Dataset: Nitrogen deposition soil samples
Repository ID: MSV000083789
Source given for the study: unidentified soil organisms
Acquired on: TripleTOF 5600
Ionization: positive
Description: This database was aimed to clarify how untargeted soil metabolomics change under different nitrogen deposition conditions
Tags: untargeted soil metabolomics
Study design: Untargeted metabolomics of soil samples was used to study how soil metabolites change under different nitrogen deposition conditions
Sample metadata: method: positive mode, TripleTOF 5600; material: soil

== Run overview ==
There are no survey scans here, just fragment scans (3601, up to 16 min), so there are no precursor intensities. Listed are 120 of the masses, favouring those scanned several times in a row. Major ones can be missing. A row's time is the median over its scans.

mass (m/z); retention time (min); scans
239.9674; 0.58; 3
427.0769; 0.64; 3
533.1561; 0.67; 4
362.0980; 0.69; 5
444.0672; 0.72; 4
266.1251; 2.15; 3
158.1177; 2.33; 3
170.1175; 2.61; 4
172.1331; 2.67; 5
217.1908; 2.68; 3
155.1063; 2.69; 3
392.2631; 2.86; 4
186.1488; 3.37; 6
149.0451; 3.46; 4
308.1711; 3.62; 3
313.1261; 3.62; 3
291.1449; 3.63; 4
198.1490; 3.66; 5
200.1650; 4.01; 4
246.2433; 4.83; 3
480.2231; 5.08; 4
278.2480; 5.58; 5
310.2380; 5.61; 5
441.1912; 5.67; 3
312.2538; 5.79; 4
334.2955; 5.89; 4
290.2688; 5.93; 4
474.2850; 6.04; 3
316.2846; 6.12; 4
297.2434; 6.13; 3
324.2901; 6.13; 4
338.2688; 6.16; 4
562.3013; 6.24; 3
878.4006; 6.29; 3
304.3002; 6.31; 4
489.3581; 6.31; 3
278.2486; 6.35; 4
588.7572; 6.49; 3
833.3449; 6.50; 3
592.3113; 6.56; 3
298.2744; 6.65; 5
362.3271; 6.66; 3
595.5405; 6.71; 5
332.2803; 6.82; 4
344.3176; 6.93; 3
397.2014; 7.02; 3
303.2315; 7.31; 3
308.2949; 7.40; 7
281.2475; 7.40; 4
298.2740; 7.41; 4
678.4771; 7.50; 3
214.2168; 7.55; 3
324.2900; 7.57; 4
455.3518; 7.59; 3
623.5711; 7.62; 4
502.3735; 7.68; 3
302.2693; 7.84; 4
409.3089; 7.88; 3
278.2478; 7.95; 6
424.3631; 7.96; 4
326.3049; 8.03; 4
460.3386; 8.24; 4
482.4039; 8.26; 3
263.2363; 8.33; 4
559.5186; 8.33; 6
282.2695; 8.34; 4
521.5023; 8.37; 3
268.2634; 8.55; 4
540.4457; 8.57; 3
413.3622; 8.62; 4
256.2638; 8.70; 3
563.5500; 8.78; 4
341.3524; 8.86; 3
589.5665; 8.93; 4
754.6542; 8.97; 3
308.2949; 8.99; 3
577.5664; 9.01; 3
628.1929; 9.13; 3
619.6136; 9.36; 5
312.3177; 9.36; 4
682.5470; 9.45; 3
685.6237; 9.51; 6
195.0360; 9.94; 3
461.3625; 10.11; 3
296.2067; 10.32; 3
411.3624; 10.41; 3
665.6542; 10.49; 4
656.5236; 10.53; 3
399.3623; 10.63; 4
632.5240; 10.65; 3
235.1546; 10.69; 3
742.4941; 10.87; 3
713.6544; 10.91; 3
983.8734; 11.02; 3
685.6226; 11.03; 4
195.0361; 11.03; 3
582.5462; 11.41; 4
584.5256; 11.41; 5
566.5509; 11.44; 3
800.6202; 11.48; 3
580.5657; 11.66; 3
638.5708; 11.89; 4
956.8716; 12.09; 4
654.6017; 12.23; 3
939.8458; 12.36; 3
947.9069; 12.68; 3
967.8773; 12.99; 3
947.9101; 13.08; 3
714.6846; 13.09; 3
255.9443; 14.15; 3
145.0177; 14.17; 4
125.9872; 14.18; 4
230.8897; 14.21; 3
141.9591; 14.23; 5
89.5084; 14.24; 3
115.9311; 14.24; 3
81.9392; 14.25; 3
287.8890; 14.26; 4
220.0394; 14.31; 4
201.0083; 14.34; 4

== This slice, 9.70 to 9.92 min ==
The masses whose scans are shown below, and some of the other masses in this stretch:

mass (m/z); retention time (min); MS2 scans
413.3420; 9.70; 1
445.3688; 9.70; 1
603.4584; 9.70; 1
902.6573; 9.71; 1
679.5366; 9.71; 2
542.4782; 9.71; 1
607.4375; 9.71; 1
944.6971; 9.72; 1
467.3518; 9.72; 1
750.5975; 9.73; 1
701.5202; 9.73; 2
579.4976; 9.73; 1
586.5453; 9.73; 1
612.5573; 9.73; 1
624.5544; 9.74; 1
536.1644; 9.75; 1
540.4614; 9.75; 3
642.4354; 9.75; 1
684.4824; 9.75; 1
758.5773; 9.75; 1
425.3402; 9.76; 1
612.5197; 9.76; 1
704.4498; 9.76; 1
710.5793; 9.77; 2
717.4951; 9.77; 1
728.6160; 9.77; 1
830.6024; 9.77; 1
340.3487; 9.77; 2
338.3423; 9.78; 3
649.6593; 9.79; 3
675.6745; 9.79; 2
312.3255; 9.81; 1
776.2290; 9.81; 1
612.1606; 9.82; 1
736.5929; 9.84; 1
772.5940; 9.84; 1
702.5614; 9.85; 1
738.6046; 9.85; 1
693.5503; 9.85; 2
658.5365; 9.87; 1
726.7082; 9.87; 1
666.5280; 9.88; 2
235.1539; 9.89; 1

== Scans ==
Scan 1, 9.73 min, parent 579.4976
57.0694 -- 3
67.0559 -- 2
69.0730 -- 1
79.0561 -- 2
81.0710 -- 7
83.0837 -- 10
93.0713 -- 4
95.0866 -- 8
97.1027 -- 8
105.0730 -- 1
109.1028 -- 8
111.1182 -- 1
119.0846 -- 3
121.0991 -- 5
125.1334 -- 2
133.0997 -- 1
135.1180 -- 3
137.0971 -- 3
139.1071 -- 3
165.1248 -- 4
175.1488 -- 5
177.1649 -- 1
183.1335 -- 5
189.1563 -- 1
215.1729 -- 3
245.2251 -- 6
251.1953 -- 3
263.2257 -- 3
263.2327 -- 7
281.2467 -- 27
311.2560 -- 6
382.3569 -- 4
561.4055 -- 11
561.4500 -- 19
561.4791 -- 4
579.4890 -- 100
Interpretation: By mass alone: 135.1180 C10H15+, 125.1334 C9H17+, 109.1028 C8H13+, 97.1027 C7H13+, 95.0866 C7H11+, 93.0713 C7H9+, 81.0710 C6H9+, 67.0559 C5H7+, 57.0694 C4H9+.

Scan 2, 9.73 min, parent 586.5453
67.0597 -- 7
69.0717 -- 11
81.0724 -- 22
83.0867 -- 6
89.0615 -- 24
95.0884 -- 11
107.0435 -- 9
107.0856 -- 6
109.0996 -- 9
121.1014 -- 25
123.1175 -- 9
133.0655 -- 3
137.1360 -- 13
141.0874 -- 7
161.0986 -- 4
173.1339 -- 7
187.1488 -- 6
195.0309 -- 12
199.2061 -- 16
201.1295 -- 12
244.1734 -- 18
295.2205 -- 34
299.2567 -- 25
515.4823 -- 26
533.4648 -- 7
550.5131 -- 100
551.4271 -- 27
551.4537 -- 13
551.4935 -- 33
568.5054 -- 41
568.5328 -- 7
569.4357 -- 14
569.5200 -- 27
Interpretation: Precursor loses NH3 to 569.5200. By mass alone: 123.1175 C9H15+, 89.0615 C4H9O2+, 83.0867 C6H11+, 69.0717 C5H9+.

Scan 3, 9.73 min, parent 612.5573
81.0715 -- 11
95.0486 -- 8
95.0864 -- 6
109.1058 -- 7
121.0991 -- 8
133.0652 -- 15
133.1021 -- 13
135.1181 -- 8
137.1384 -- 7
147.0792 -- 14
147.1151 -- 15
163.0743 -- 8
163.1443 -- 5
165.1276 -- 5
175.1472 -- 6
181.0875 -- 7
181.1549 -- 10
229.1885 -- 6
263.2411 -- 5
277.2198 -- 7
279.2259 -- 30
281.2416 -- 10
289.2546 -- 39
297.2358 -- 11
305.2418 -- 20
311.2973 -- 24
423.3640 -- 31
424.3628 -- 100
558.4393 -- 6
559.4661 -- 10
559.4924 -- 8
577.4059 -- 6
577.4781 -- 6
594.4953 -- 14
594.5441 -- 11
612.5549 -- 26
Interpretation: Ion formula probably C37H74NO5+.

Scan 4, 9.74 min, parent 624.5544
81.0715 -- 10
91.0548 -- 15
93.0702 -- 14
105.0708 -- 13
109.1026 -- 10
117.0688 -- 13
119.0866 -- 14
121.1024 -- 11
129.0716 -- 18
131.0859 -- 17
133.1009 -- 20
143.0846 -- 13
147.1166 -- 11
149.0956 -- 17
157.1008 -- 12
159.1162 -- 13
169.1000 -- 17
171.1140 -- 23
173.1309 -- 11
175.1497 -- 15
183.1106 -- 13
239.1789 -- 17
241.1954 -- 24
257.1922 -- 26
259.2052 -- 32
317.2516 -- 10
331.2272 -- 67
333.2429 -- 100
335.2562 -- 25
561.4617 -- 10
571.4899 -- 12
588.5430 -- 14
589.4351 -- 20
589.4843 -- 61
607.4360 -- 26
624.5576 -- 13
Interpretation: By mass alone: 121.1024 C9H13+, 119.0866 C9H11+, 109.1026 C8H13+, 105.0708 C8H9+, 93.0702 C7H9+, 91.0548 C7H7+, 81.0715 C6H9+.

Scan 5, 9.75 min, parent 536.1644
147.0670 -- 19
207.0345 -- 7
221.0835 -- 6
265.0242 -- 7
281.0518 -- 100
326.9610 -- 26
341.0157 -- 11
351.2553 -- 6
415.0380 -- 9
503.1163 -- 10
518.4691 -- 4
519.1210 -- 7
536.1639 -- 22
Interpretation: Likely siloxane background ion.

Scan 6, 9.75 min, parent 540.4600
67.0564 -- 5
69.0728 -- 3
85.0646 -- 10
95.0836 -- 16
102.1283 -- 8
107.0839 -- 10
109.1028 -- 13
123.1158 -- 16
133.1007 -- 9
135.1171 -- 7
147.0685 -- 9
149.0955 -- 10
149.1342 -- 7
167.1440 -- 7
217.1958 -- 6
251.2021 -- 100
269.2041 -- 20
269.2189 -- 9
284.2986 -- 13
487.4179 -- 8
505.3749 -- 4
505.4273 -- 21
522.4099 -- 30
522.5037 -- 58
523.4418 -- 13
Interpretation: Ion formula C32H62NO5+; adduct and structure open. This scan alone may not settle the call.
Assigned peaks:
85.0646 C5H9O+
102.1283 C6H16N+
109.1028 C8H13+
123.1158 C9H15+
133.1007 C10H13+
135.1171 C10H15+
149.0955 C10H13O+
149.1342 C11H17+
167.1440 C11H19O+
217.1958 C16H25+
251.2021 C16H27O2+
487.4179 C32H55O3+
505.4273 C32H57O4+
523.4418 C32H59O5+

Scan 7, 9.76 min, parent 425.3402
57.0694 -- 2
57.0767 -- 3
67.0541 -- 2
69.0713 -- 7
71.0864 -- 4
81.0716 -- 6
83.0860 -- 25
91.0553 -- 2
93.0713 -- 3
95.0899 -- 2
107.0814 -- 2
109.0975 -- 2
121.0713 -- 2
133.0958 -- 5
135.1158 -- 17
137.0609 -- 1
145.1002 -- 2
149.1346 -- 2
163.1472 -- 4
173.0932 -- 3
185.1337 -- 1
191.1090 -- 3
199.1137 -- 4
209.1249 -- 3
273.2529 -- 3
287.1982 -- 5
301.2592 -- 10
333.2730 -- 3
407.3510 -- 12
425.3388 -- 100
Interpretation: Ion formula C29H45O2+; adduct and structure open. This scan alone may not settle the call.
Assigned peaks:
57.0694 C4H9+
67.0541 C5H7+
69.0713 C5H9+
71.0864 C5H11+
81.0716 C6H9+
83.0860 C6H11+
91.0553 C7H7+
93.0713 C7H9+
135.1158 C10H15+
137.0609 C8H9O2+
145.1002 C11H13+
163.1472 C12H19+
185.1337 C14H17+
191.1090 C12H15O2+
199.1137 C14H15O+
425.3388 C29H45O2+ (precursor)

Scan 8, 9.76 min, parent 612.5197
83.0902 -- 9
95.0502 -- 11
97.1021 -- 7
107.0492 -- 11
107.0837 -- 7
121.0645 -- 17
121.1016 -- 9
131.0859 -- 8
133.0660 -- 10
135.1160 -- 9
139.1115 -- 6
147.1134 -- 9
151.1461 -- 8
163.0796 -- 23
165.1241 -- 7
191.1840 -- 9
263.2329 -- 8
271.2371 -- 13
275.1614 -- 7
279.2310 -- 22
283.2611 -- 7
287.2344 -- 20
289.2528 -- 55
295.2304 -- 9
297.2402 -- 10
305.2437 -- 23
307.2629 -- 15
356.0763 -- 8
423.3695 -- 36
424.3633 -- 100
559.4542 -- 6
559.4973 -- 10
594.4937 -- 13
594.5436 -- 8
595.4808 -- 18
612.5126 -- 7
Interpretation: Ion formula probably C36H70NO6+. This scan alone may not settle the call.

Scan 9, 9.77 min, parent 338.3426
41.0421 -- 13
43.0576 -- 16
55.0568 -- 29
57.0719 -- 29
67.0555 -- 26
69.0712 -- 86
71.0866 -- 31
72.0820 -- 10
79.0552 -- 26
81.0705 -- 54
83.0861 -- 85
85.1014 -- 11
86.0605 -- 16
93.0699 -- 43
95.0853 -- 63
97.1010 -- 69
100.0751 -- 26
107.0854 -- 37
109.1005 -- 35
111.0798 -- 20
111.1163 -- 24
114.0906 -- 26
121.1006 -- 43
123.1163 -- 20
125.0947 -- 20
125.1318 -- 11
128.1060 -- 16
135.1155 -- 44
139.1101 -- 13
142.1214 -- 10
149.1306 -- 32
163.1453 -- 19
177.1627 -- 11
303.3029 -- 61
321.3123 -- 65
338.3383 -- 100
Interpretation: Formula candidates: C22H44NO+ 0.87. If right, neutral C22H43NO, [M+H]+. Under C22H44NO+: assigned ions: 303.3029 C22H39+, 177.1627 C13H21+, 128.1060 C7H14NO+, 125.1318 C9H17+, 123.1163 C9H15+, 121.1006 C9H13+, 114.0906 C6H12NO+, 111.1163 C8H15+, 111.0798 C7H11O+, 109.1005 C8H13+, 107.0854 C8H11+, 100.0751 C5H10NO+, 97.1010 C7H13+, 95.0853 C7H11+, 93.0699 C7H9+, 86.0605 C4H8NO+, 85.1014 C6H13+, 83.0861 C6H11+, 81.0705 C6H9+, 79.0552 C6H7+, 72.0820 C4H10N+, 71.0866 C5H11+, 69.0712 C5H9+, 67.0555 C5H7+.

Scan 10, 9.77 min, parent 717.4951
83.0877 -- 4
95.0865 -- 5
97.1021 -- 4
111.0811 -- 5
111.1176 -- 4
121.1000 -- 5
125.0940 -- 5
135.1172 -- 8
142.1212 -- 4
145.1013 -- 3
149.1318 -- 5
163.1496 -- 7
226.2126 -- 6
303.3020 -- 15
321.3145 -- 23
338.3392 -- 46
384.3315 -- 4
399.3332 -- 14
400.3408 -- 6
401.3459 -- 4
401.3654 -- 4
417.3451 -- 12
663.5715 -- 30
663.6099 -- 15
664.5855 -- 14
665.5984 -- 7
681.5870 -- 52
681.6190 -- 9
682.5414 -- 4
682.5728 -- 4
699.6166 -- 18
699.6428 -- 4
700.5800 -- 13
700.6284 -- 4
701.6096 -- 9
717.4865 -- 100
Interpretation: By mass alone: 163.1496 C12H19+, 111.1176 C8H15+, 97.1021 C7H13+, 95.0865 C7H11+.

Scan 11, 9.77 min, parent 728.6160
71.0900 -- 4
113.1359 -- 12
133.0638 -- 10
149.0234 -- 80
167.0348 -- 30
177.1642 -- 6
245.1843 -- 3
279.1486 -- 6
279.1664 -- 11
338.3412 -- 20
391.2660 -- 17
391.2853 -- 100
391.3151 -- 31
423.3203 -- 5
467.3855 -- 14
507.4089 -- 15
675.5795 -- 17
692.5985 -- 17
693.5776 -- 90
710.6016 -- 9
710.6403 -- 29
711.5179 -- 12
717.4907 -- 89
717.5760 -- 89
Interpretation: Precursor loses H2O + NH3 to 693.5776, 2 H2O to 692.5985.

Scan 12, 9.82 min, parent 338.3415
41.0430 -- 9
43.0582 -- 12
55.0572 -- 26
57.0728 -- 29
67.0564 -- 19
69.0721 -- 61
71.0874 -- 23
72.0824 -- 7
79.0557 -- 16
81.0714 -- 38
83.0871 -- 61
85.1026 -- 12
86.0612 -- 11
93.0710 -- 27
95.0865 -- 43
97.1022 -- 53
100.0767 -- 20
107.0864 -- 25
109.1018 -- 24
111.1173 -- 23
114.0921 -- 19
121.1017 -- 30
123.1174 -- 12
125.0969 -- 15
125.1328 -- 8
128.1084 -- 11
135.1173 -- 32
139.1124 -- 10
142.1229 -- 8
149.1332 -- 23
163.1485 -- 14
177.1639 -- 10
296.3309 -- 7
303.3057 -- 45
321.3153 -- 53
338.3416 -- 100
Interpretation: Ion formula C22H44NO+; adduct and structure open. Likely class: Fatty Acyls.
Assigned peaks:
72.0824 C4H10N+
79.0557 C6H7+
81.0714 C6H9+
83.0871 C6H11+
85.1026 C6H13+
86.0612 C4H8NO+
93.0710 C7H9+
95.0865 C7H11+
97.1022 C7H13+
100.0767 C5H10NO+
107.0864 C8H11+
109.1018 C8H13+
111.1173 C8H15+
114.0921 C6H12NO+
121.1017 C9H13+
123.1174 C9H15+
125.0969 C8H13O+
125.1328 C9H17+
128.1084 C7H14NO+
135.1173 C10H15+
139.1124 C9H15O+
142.1229 C8H16NO+
149.1332 C11H17+
163.1485 C12H19+
177.1639 C13H21+
296.3309 C20H42N+
303.3057 C22H39+
321.3153 C22H41O+
338.3416 C22H44NO+ (precursor)

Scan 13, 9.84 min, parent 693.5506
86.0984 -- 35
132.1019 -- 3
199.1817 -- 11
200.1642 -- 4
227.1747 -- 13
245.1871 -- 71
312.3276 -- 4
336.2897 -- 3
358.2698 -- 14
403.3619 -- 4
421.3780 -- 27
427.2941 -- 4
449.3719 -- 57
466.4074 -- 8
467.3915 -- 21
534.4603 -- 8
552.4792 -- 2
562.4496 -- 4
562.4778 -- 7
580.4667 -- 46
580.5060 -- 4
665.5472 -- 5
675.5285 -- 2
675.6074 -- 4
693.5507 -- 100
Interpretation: Ion formula probably C39H73N4O6+.
Assigned peaks:
199.1817 C11H23N2O+
200.1642 C11H22NO2+
227.1747 C12H23N2O2+
245.1871 C12H25N2O3+
312.3276 C20H42NO+
358.2698 C18H36N3O4+
427.2941 C21H39N4O5+
562.4496 C34H60NO5+
580.4667 C33H62N3O5+
580.5060 C34H66N3O4+
693.5507 C39H73N4O6+ (precursor)

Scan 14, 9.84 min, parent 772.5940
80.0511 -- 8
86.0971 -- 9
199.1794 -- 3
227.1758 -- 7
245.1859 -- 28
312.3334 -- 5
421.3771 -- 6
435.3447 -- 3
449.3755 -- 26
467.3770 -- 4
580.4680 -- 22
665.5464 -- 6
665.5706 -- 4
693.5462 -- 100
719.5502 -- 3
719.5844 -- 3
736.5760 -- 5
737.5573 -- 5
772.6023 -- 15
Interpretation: By mass alone: 86.0971 C5H12N+, 80.0511 C5H6N+.

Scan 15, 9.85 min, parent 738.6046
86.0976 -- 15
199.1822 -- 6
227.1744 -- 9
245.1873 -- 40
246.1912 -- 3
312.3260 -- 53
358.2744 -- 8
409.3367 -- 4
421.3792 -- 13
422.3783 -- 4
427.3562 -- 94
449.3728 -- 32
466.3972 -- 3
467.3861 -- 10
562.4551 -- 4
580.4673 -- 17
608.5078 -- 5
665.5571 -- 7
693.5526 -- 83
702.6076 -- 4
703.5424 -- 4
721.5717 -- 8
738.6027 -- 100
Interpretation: Precursor loses C2H7N to 693.5526. By mass alone: 86.0976 C5H12N+.

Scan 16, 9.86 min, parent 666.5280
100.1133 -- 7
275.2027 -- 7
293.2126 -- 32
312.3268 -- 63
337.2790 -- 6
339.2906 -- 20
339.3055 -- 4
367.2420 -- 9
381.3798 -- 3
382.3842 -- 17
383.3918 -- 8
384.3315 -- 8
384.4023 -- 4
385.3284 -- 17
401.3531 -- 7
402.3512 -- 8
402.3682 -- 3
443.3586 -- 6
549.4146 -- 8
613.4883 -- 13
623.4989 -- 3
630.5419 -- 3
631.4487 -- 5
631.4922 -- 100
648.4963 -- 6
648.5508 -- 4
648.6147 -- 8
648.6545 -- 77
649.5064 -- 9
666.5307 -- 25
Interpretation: Ion formula probably C39H72NO7+.
Assigned peaks:
275.2027 C18H27O2+
293.2126 C18H29O3+
312.3268 C20H42NO+
339.2906 C21H39O3+
339.3055 C25H39+
383.3918 C25H51O2+
549.4146 C33H57O6+
613.4883 C39H65O5+
631.4922 C39H67O6+
649.5064 C39H69O7+
666.5307 C39H72NO7+ (precursor)

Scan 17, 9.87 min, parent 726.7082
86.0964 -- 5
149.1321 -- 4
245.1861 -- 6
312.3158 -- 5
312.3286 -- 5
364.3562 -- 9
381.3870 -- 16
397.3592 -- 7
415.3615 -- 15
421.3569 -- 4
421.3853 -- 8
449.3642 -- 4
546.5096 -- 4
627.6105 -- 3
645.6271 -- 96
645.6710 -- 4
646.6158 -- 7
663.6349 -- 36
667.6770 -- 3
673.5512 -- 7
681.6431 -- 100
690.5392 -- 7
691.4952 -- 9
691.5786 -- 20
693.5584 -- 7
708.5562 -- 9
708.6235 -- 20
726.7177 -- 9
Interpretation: Formula candidates: C49H92NO2+ 0.26.

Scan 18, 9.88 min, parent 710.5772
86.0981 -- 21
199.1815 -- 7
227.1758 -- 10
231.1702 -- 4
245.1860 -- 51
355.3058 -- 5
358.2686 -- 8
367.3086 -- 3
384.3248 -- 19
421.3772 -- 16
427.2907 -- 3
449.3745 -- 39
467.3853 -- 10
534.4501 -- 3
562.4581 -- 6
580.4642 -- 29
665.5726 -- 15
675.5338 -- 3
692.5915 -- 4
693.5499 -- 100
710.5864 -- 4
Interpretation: Ion formula probably C39H76N5O6+.
Assigned peaks:
86.0981 C5H12N+
199.1815 C11H23N2O+
227.1758 C12H23N2O2+
245.1860 C12H25N2O3+
355.3058 C19H39N4O2+
358.2686 C18H36N3O4+
580.4642 C34H62NO6+
693.5499 C39H73N4O6+
710.5864 C39H76N5O6+ (precursor)

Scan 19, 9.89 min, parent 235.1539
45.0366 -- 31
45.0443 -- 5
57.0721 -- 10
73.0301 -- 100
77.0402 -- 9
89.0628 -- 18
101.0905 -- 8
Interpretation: Ion C11H23O5+, likely [M+H]+ of C11H22O5; structure open. Likely class: Carboxylic acids and derivatives. This scan alone may not settle the call.
Assigned peaks:
73.0301 C3H5O2+
77.0402 C6H5+
Candidates for C11H22O5 [M+H]+, with the chance of each:
2-[2-(2-butoxyethoxy)ethoxy]ethyl formate, CCCCOCCOCCOCCOC=O (33%)
something else (67%)

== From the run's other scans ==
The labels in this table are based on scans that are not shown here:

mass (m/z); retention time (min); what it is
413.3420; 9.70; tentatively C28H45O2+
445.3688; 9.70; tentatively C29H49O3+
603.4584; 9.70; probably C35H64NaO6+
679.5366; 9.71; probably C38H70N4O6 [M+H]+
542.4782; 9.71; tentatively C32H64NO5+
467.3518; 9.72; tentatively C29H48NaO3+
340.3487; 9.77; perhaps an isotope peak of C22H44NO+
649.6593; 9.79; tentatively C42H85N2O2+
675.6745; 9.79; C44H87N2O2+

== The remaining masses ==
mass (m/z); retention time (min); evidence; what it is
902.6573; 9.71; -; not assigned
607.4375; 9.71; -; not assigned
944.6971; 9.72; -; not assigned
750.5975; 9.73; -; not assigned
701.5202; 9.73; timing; probably [M+Na]+ of the molecule that gives 679.5366 (C38H70N4O6)
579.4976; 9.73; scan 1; not assigned
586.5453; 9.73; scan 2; not assigned
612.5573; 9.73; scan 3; tentatively C37H74NO5+
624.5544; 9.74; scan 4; not assigned
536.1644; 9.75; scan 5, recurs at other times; probably a siloxane background ion (perhaps background, or a peak's tail)
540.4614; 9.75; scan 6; probably C32H62NO5+
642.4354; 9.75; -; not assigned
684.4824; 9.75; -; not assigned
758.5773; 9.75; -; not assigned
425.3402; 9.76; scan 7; probably C29H45O2+
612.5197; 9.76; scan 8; tentatively C36H70NO6+
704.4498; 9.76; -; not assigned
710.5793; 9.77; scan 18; tentatively C39H76N5O6+
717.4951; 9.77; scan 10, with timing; probably [M+K]+ of the molecule that gives 679.5366 (C38H70N4O6)
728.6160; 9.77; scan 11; not assigned
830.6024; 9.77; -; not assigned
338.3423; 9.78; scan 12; C22H44NO+
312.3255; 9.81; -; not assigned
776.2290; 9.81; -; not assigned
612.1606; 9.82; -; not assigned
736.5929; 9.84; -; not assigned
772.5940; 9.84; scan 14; not assigned
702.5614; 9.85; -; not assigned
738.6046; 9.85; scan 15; not assigned
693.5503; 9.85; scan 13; tentatively C39H73N4O6+
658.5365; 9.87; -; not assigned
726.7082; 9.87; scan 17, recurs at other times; not assigned (perhaps background, or a peak's tail)
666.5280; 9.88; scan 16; tentatively C39H72NO7+
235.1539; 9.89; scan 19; probably C11H22O5 [M+H]+

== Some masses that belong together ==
- At 9.71 min, 3 masses probably come from one molecule, C38H70N4O6: 679.5366 [M+H]+, 701.5202 [M+Na]+ and 717.4951 [M+K]+.